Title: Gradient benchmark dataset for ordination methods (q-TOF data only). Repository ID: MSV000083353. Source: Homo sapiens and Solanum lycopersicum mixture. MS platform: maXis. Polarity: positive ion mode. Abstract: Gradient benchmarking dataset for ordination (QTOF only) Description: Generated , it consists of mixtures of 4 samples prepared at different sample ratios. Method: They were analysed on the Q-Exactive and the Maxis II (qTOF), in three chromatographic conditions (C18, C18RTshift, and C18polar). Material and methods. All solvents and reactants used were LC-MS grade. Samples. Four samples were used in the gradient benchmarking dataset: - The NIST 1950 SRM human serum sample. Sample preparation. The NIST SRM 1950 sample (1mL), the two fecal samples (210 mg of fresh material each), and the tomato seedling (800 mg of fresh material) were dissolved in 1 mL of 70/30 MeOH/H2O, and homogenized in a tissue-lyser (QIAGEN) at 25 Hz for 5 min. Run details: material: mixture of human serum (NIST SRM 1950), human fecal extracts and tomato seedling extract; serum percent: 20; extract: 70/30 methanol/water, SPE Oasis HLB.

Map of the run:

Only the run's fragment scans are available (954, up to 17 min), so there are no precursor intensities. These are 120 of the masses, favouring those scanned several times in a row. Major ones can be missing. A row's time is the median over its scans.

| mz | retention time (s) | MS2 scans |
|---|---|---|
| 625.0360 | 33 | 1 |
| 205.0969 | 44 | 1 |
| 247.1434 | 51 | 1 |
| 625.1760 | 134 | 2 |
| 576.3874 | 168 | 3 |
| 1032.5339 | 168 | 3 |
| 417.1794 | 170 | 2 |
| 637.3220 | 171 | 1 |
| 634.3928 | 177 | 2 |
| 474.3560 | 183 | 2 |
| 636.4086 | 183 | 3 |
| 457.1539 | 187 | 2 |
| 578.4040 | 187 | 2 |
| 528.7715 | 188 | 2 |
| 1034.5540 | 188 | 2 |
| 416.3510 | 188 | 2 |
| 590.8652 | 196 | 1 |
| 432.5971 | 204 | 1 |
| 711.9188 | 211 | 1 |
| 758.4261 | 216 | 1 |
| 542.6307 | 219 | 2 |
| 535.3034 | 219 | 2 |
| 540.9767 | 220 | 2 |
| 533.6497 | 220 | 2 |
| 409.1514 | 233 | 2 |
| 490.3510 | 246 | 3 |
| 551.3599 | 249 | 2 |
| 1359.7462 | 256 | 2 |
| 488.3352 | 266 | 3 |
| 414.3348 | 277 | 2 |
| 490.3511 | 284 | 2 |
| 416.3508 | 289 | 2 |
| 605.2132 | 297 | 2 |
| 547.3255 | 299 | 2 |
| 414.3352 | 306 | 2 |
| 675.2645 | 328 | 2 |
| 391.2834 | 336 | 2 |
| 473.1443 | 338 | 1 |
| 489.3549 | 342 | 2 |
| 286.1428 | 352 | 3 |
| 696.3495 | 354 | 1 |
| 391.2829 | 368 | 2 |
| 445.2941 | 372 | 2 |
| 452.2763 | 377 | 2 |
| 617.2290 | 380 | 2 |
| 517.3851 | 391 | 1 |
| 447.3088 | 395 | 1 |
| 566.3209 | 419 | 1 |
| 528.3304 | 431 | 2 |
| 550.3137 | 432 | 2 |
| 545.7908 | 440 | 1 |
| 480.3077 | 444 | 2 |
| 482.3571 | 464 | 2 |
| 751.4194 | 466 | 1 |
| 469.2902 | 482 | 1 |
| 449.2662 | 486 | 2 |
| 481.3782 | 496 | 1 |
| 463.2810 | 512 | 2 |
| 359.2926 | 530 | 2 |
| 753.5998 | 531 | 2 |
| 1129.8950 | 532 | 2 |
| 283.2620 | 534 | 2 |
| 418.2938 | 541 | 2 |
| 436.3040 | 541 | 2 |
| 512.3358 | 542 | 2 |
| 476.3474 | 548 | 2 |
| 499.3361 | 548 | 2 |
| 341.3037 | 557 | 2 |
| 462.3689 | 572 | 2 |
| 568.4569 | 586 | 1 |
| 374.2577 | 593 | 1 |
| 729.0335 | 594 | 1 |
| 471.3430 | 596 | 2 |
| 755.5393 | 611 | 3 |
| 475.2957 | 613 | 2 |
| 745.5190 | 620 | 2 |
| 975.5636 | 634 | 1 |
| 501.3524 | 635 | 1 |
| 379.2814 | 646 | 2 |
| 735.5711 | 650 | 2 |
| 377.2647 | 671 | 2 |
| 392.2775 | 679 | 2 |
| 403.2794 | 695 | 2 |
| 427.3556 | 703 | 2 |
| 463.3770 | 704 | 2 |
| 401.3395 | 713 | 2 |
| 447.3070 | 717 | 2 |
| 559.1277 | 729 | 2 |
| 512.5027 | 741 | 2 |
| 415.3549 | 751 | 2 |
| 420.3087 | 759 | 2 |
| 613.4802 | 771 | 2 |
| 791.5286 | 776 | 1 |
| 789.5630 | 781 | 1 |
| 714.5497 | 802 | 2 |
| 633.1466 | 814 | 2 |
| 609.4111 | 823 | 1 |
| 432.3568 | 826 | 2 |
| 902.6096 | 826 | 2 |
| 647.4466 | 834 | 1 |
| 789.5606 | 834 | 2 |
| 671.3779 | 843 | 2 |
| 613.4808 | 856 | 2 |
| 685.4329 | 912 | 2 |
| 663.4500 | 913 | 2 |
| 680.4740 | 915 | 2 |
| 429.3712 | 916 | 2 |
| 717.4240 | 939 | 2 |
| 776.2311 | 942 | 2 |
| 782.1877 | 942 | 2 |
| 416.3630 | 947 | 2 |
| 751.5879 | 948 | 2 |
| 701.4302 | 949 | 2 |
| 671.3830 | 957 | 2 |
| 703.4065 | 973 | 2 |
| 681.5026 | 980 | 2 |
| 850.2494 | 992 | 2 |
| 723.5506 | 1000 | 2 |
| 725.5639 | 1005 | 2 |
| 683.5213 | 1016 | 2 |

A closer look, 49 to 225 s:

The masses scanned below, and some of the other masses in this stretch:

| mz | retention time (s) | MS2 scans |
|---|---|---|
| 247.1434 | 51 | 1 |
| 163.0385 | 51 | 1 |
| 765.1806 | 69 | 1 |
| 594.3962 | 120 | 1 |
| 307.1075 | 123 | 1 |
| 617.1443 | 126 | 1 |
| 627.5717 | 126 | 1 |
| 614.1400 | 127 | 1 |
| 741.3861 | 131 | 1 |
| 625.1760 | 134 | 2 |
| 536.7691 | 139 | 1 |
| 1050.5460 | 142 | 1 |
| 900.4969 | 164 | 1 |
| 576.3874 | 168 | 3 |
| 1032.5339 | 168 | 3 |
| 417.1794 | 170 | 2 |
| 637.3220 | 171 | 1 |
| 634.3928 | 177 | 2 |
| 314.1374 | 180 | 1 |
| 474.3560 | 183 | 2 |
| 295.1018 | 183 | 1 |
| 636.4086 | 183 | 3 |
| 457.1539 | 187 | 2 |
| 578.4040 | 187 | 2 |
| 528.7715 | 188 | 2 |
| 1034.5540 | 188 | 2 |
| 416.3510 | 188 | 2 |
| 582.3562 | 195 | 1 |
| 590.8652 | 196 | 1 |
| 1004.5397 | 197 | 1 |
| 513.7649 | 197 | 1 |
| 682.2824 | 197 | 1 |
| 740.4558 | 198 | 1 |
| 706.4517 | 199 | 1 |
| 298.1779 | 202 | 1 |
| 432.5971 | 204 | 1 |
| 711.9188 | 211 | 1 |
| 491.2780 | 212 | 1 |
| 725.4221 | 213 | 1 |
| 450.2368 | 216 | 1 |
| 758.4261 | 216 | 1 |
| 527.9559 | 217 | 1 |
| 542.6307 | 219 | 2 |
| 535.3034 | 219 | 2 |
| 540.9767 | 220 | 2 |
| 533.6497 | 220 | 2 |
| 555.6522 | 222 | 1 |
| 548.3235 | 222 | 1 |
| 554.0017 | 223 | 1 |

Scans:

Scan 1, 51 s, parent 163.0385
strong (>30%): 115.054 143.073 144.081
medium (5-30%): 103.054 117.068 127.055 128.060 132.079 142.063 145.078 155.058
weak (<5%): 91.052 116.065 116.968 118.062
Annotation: Ion formula probably C9H7O3+. Some main peaks are unassigned, so the spectrum may be mixed.

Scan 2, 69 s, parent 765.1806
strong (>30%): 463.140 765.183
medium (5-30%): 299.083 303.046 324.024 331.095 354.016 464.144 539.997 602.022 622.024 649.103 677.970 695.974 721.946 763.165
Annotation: [M+Na]+ of C32H38O20: quercetin 3-(2G-xylosylrutinoside), CC1OC(OCC2OC(Oc3c(-c4ccc(O)c(O)c4)oc4cc(O)cc(O)c4c3=O)C(OC3OCC(O)C(O)C3O)C(O)C2O)C(O)C(O)C1O, or an isomer much like it. Likely class: Flavonoids.
Ranked candidates for C32H38O20 [M+Na]+: quercetin 3-(2G-xylosylrutinoside), CC1OC(OCC2OC(Oc3c(-c4ccc(O)c(O)c4)oc4cc(O)cc(O)c4c3=O)C(OC3OCC(O)C(O)C3O)C(O)C2O)C(O)C(O)C1O: 0.08; CC1OC(OCC2OC(Oc3c(-c4ccc(O)c(O)c4)oc4cc(O)cc(O)c4c3=O)C(OC3OCC(O)(CO)C3O)C(O)C2O)C(O)C(O)C1O: 0.07; Helicianeoide B, CC1OC(Oc2c(-c3ccc(O)c(O)c3)oc3cc(O)cc(O)c3c2=O)C(OC2OC(COC3OCC(O)C(O)C3O)C(O)C(O)C2O)C(O)C1O: 0.04; CC1OC(OCC2OC(Oc3c(-c4ccc(O)c(O)c4)oc4cc(O)cc(O)c4c3=O)C(O)C(OC3OCC(O)C(O)C3O)C2O)C(O)C(O)C1O: 0.03; not listed: 0.78
Peak formulas, by exact mass: 765.183 precursor; 649.103 C26H26NaO18+; 303.046 C13H12NaO7+

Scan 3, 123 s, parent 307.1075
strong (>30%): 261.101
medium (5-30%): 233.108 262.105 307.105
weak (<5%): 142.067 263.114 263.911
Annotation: C18H15N2O3+; most likely C18H14N2O3 as [M+H]+. No structure assigned.
Peak formulas, by exact mass: 307.105 precursor; 261.101 C17H13N2O+; 233.108 C16H13N2+

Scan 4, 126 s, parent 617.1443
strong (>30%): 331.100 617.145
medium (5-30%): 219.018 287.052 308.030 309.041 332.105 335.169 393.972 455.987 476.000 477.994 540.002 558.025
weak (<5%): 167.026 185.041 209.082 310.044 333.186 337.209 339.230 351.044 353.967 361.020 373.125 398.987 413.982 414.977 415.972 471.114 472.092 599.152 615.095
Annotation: [M+Na]+ of C27H30O15: kaempferol-3-O-rutinoside, CC1OC(OCC2OC(Oc3c(-c4ccc(O)cc4)oc4cc(O)cc(O)c4c3=O)C(O)C(O)C2O)C(O)C(O)C1O, or an isomer much like it. Likely class: Flavonoids.
Ranked candidates for C27H30O15 [M+Na]+: kaempferol-3-O-rutinoside, CC1OC(OCC2OC(Oc3c(-c4ccc(O)cc4)oc4cc(O)cc(O)c4c3=O)C(O)C(O)C2O)C(O)C(O)C1O: 0.43; Kaempferol-7-O-neohesperidoside, CC1OC(OC2C(Oc3c(-c4ccc(O)cc4)oc4cc(O)cc(O)c4c3=O)OC(CO)C(O)C2O)C(O)C(O)C1O: 0.04; CC1OC(OCC2OC(Oc3c(-c4ccc(O)c(O)c4)oc4cccc(O)c4c3=O)C(O)C(O)C2O)C(O)C(O)C1O: 0.04; not listed: 0.49
Peak formulas, by exact mass: 617.145 precursor; 471.114 C20H23O13+; 373.125 C18H22NaO7+; 287.052 C13H12NaO6+; 209.082 C11H13O4+; 185.041 C6H10NaO5+

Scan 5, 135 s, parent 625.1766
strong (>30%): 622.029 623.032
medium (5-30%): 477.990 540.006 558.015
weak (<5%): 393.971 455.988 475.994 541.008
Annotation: The ion is C28H33O16+. Some main peaks are unassigned, so the spectrum may be mixed.

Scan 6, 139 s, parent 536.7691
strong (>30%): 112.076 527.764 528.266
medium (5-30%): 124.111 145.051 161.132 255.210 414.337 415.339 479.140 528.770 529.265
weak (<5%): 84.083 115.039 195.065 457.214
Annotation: Small ions: 161.132 C12H17+, 124.111 C8H14N+, 112.076 C6H10NO+.

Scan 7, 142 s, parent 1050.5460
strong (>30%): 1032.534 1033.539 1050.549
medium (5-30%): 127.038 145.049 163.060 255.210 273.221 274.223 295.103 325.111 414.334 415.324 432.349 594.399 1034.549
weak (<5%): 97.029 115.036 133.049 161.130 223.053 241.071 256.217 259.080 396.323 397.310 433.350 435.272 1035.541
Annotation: C50H84NO22+; most likely C50H83NO22 as [M+H]+. No structure assigned. Likely class: Steroids and steroid derivatives.
Ranked candidates for C50H83NO22 [M+H]+: Lycoperoside H, CC1CNC2C(C)C3C(CC4C5CCC6CC(OC7OC(CO)C(OC8OC(CO)C(O)C(OC9OCC(O)C(O)C9O)C8OC8OC(CO)C(O)C(O)C8O)C(O)C7O)CCC6(C)C5CCC43C)OC2(O)C1: 0.18; CC1CNC2(OC3CC4C5CCC6CC(OC7OC(CO)C(OC8OC(CO)C(O)C(OC9OCC(O)C(O)C9O)C8OC8OC(CO)C(O)C(O)C8O)C(O)C7O)CCC6(C)C5CCC4(C)C3C2C)C(O)C1 (in silico): 0.15; not listed: 0.67
Peak formulas, by exact mass: 1050.549 precursor; 1032.534 C50H82NO21+; 594.399 C33H56NO8+; 432.349 C27H46NO3+; 325.111 C12H21O10+; 295.103 C11H19O9+; 273.221 C19H29O+; 255.210 C19H27+; 241.071 C11H13O6+; 163.060 C6H11O5+; 145.049 C6H9O4+; 133.049 C5H9O4+; 97.029 C5H5O2+

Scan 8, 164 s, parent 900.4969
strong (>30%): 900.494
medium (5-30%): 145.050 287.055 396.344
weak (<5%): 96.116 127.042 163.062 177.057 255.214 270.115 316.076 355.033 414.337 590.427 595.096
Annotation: Ion formula probably C45H74NO17+. This scan alone may not settle the call.
Peak formulas, by exact mass: 900.494 precursor; 590.427 C31H60NO9+; 414.337 C27H44NO2+; 287.055 C15H11O6+; 177.057 C13H7N+•; 163.062 C9H9NO2+•; 145.050 C6H9O4+; 127.042 C9H5N+•

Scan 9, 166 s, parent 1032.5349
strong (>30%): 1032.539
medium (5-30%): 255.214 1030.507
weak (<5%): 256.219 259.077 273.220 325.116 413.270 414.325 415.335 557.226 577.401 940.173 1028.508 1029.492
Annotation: Ion formula probably C50H82NO21+.

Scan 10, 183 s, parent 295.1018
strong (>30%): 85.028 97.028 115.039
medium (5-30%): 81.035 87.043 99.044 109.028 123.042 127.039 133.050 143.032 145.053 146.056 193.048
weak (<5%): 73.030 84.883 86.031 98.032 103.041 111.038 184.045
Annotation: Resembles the [M+H-H2O]+ spectrum of Turanose (OCC1OC(OC2C(O)C(O)COC2(O)CO)C(O)C(O)C1O, m/z 325.1129); the precursor differs by -CH2O. 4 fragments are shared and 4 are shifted. That gives C11H19O9+. Treat the relationship as a lead only.
Peak formulas, by exact mass: 133.050 C5H9O4+; 127.039 C6H7O3+; 115.039 C5H7O3+; 109.028 C6H5O2+; 99.044 C5H7O2+; 97.028 C5H5O2+; 85.028 C4H5O2+

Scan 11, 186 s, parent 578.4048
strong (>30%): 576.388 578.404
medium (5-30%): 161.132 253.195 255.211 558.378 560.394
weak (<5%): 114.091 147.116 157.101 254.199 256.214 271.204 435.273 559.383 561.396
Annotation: The ion is C33H56NO7+.

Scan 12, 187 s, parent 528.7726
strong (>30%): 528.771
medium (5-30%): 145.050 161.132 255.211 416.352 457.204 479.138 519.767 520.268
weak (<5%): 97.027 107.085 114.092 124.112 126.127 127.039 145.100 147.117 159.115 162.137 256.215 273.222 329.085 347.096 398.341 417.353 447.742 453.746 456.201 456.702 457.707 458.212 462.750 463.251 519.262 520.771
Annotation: Small ions: 161.132 C12H17+, 147.117 C11H15+, 145.100 C11H13+, 127.039 C6H7O3+, 126.127 C8H16N+, 124.112 C8H14N+, 114.092 C6H12NO+, 107.085 C8H11+.

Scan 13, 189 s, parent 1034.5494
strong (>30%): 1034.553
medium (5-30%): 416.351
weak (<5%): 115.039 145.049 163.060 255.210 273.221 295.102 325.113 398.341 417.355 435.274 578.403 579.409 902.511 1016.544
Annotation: Tentative: Tomatine (C50H83NO21, [M+H]+), C1(OC2OCC(O)C(O)C2O)C(O)C(CO)OC(OC2C(CO)OC(OC3CCC4(C)C(CCC5C4CCC4(C)C5CC5OC6(CCC(C)CN6)C(C)C54)C3)C(O)C2O)C1OC1OC(CO)C(O)C(O)C1O, or a close isomer. Compound class: Lipids and lipid-like molecules / Steroids and steroid derivatives.
Peak formulas, by exact mass: 1034.553 precursor; 435.274 C25H39O6+; 416.351 C27H46NO2+; 398.341 C27H44NO+; 325.113 C12H21O10+; 295.102 C11H19O9+; 273.221 C19H29O+; 255.210 C19H27+; 163.060 C6H11O5+; 145.049 C6H9O4+; 115.039 C5H7O3+

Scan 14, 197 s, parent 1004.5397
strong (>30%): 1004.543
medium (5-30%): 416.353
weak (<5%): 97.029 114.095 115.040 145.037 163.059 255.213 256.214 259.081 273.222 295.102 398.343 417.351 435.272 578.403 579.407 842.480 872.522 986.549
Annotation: C49H82NO20+; most likely C49H81NO20 as [M+H]+. No structure assigned. Likely class: Steroids and steroid derivatives.
Peak formulas, by exact mass: 1004.543 precursor; 872.522 C41H78NO18+; 578.403 C33H56NO7+; 435.272 C25H39O6+; 417.351 C31H45+; 416.353 C27H46NO2+; 398.343 C27H44NO+; 295.102 C11H19O9+; 273.222 C19H29O+; 259.081 C11H15O7+; 163.059 C6H11O5+; 97.029 C5H5O2+

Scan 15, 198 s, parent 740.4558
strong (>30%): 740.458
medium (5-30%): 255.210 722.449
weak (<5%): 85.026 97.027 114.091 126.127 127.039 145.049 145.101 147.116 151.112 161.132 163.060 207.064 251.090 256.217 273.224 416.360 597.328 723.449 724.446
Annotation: C39H66NO12+; most likely C39H65NO12 as [M+H]+. No structure assigned. Likely class: Steroids and steroid derivatives.
Peak formulas, by exact mass: 740.458 precursor; 722.449 C39H64NO11+; 597.328 C31H49O11+; 256.217 C19H28+•; 255.210 C19H27+; 207.064 C11H11O4+; 163.060 C6H11O5+; 161.132 C12H17+; 151.112 C10H15O+; 147.116 C11H15+; 145.101 C11H13+; 145.049 C6H9O4+; 127.039 C6H7O3+; 126.127 C8H16N+; 114.091 C6H12NO+

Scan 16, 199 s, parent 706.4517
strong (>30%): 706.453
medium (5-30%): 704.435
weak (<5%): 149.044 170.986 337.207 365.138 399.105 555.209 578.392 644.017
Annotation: Ranked ion formulas (unconfirmed): C39H64NO10+ 0.19.

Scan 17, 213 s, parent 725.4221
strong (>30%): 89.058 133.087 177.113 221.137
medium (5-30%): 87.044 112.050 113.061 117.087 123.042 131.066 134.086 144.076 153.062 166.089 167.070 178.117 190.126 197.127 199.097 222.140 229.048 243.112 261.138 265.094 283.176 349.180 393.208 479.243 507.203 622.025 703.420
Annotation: Small ions: 112.050 C4H6N3O+, 87.044 C4H7O2+.

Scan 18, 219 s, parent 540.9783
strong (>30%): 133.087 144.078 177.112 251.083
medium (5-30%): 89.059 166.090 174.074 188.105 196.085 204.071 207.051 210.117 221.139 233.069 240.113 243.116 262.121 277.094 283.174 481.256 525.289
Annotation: Small ions: 133.087 C6H13O3+, 89.059 C4H9O2+. Often a marker: 133.087 (polyethylene glycol unit), 89.059 (polyethylene glycol unit); isomers are possible.

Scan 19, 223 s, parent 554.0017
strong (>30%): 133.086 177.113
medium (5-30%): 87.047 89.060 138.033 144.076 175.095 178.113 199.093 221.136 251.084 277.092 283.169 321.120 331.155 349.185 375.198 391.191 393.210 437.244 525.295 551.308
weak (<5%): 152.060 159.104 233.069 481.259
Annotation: Small ions: 144.076 C5H10N3O2+, 89.060 C4H9O2+. Often a marker: 89.060 (polyethylene glycol unit); isomers are possible.

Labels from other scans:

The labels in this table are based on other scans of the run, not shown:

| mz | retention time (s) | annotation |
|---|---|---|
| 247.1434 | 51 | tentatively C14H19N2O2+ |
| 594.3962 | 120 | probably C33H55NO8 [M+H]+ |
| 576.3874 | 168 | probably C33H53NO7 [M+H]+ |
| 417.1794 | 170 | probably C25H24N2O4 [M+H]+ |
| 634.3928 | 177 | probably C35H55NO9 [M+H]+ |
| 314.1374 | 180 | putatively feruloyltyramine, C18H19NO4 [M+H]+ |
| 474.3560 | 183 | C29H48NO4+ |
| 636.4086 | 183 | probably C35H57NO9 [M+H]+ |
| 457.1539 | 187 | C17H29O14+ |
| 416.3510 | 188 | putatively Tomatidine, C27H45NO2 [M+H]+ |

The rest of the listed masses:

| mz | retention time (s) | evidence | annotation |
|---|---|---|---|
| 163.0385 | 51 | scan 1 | tentatively C9H7O3+ (the spectrum may be mixed) |
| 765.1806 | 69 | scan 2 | quercetin 3-(2G-xylosylrutinoside) or an isomer, C32H38O20 [M+Na]+ |
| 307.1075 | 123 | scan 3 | probably C18H14N2O3 [M+H]+ |
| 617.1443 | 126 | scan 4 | kaempferol-3-O-rutinoside or an isomer, C27H30O15 [M+Na]+ |
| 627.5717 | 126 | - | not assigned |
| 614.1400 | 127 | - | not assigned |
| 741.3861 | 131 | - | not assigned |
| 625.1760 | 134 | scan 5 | probably C28H33O16+ (the spectrum may be mixed) |
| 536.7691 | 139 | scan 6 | not assigned |
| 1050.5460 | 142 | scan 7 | probably C50H83NO22 [M+H]+ |
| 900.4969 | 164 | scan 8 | tentatively C45H74NO17+ |
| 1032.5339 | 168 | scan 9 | tentatively C50H82NO21+ |
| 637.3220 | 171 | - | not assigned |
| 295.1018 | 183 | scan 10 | C11H19O9+ |
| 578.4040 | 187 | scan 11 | probably C33H56NO7+ |
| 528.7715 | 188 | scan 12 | not assigned |
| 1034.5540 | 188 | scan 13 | tentatively Tomatine or an isomer, C50H83NO21 [M+H]+ |
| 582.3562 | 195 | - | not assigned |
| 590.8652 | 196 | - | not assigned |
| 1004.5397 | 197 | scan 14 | probably C49H81NO20 [M+H]+ |
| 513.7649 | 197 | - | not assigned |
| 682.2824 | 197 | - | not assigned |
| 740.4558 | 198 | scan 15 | probably C39H65NO12 [M+H]+ |
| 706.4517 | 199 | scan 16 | not assigned |
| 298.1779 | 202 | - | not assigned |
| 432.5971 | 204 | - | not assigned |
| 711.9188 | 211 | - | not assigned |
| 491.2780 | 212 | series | likely an ethoxylated polymer, in a series with steps of C2H4O |
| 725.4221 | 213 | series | likely an ethoxylated polymer, in a series with steps of C2H4O |
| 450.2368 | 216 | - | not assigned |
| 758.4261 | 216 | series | likely an ethoxylated polymer, in a series with steps of C2H4O |
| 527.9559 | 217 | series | likely an ethoxylated polymer, in a series with steps of C2H4O |
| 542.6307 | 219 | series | likely an ethoxylated polymer, in a series with steps of C2H4O |
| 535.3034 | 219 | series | likely an ethoxylated polymer, in a series with steps of C2H4O |
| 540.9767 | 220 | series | likely an ethoxylated polymer, in a series with steps of C2H4O |
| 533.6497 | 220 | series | likely an ethoxylated polymer, in a series with steps of C2H4O |
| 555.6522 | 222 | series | likely an ethoxylated polymer, in a series with steps of C2H4O |
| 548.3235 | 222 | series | likely an ethoxylated polymer, in a series with steps of C2H4O |
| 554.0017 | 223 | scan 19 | not assigned |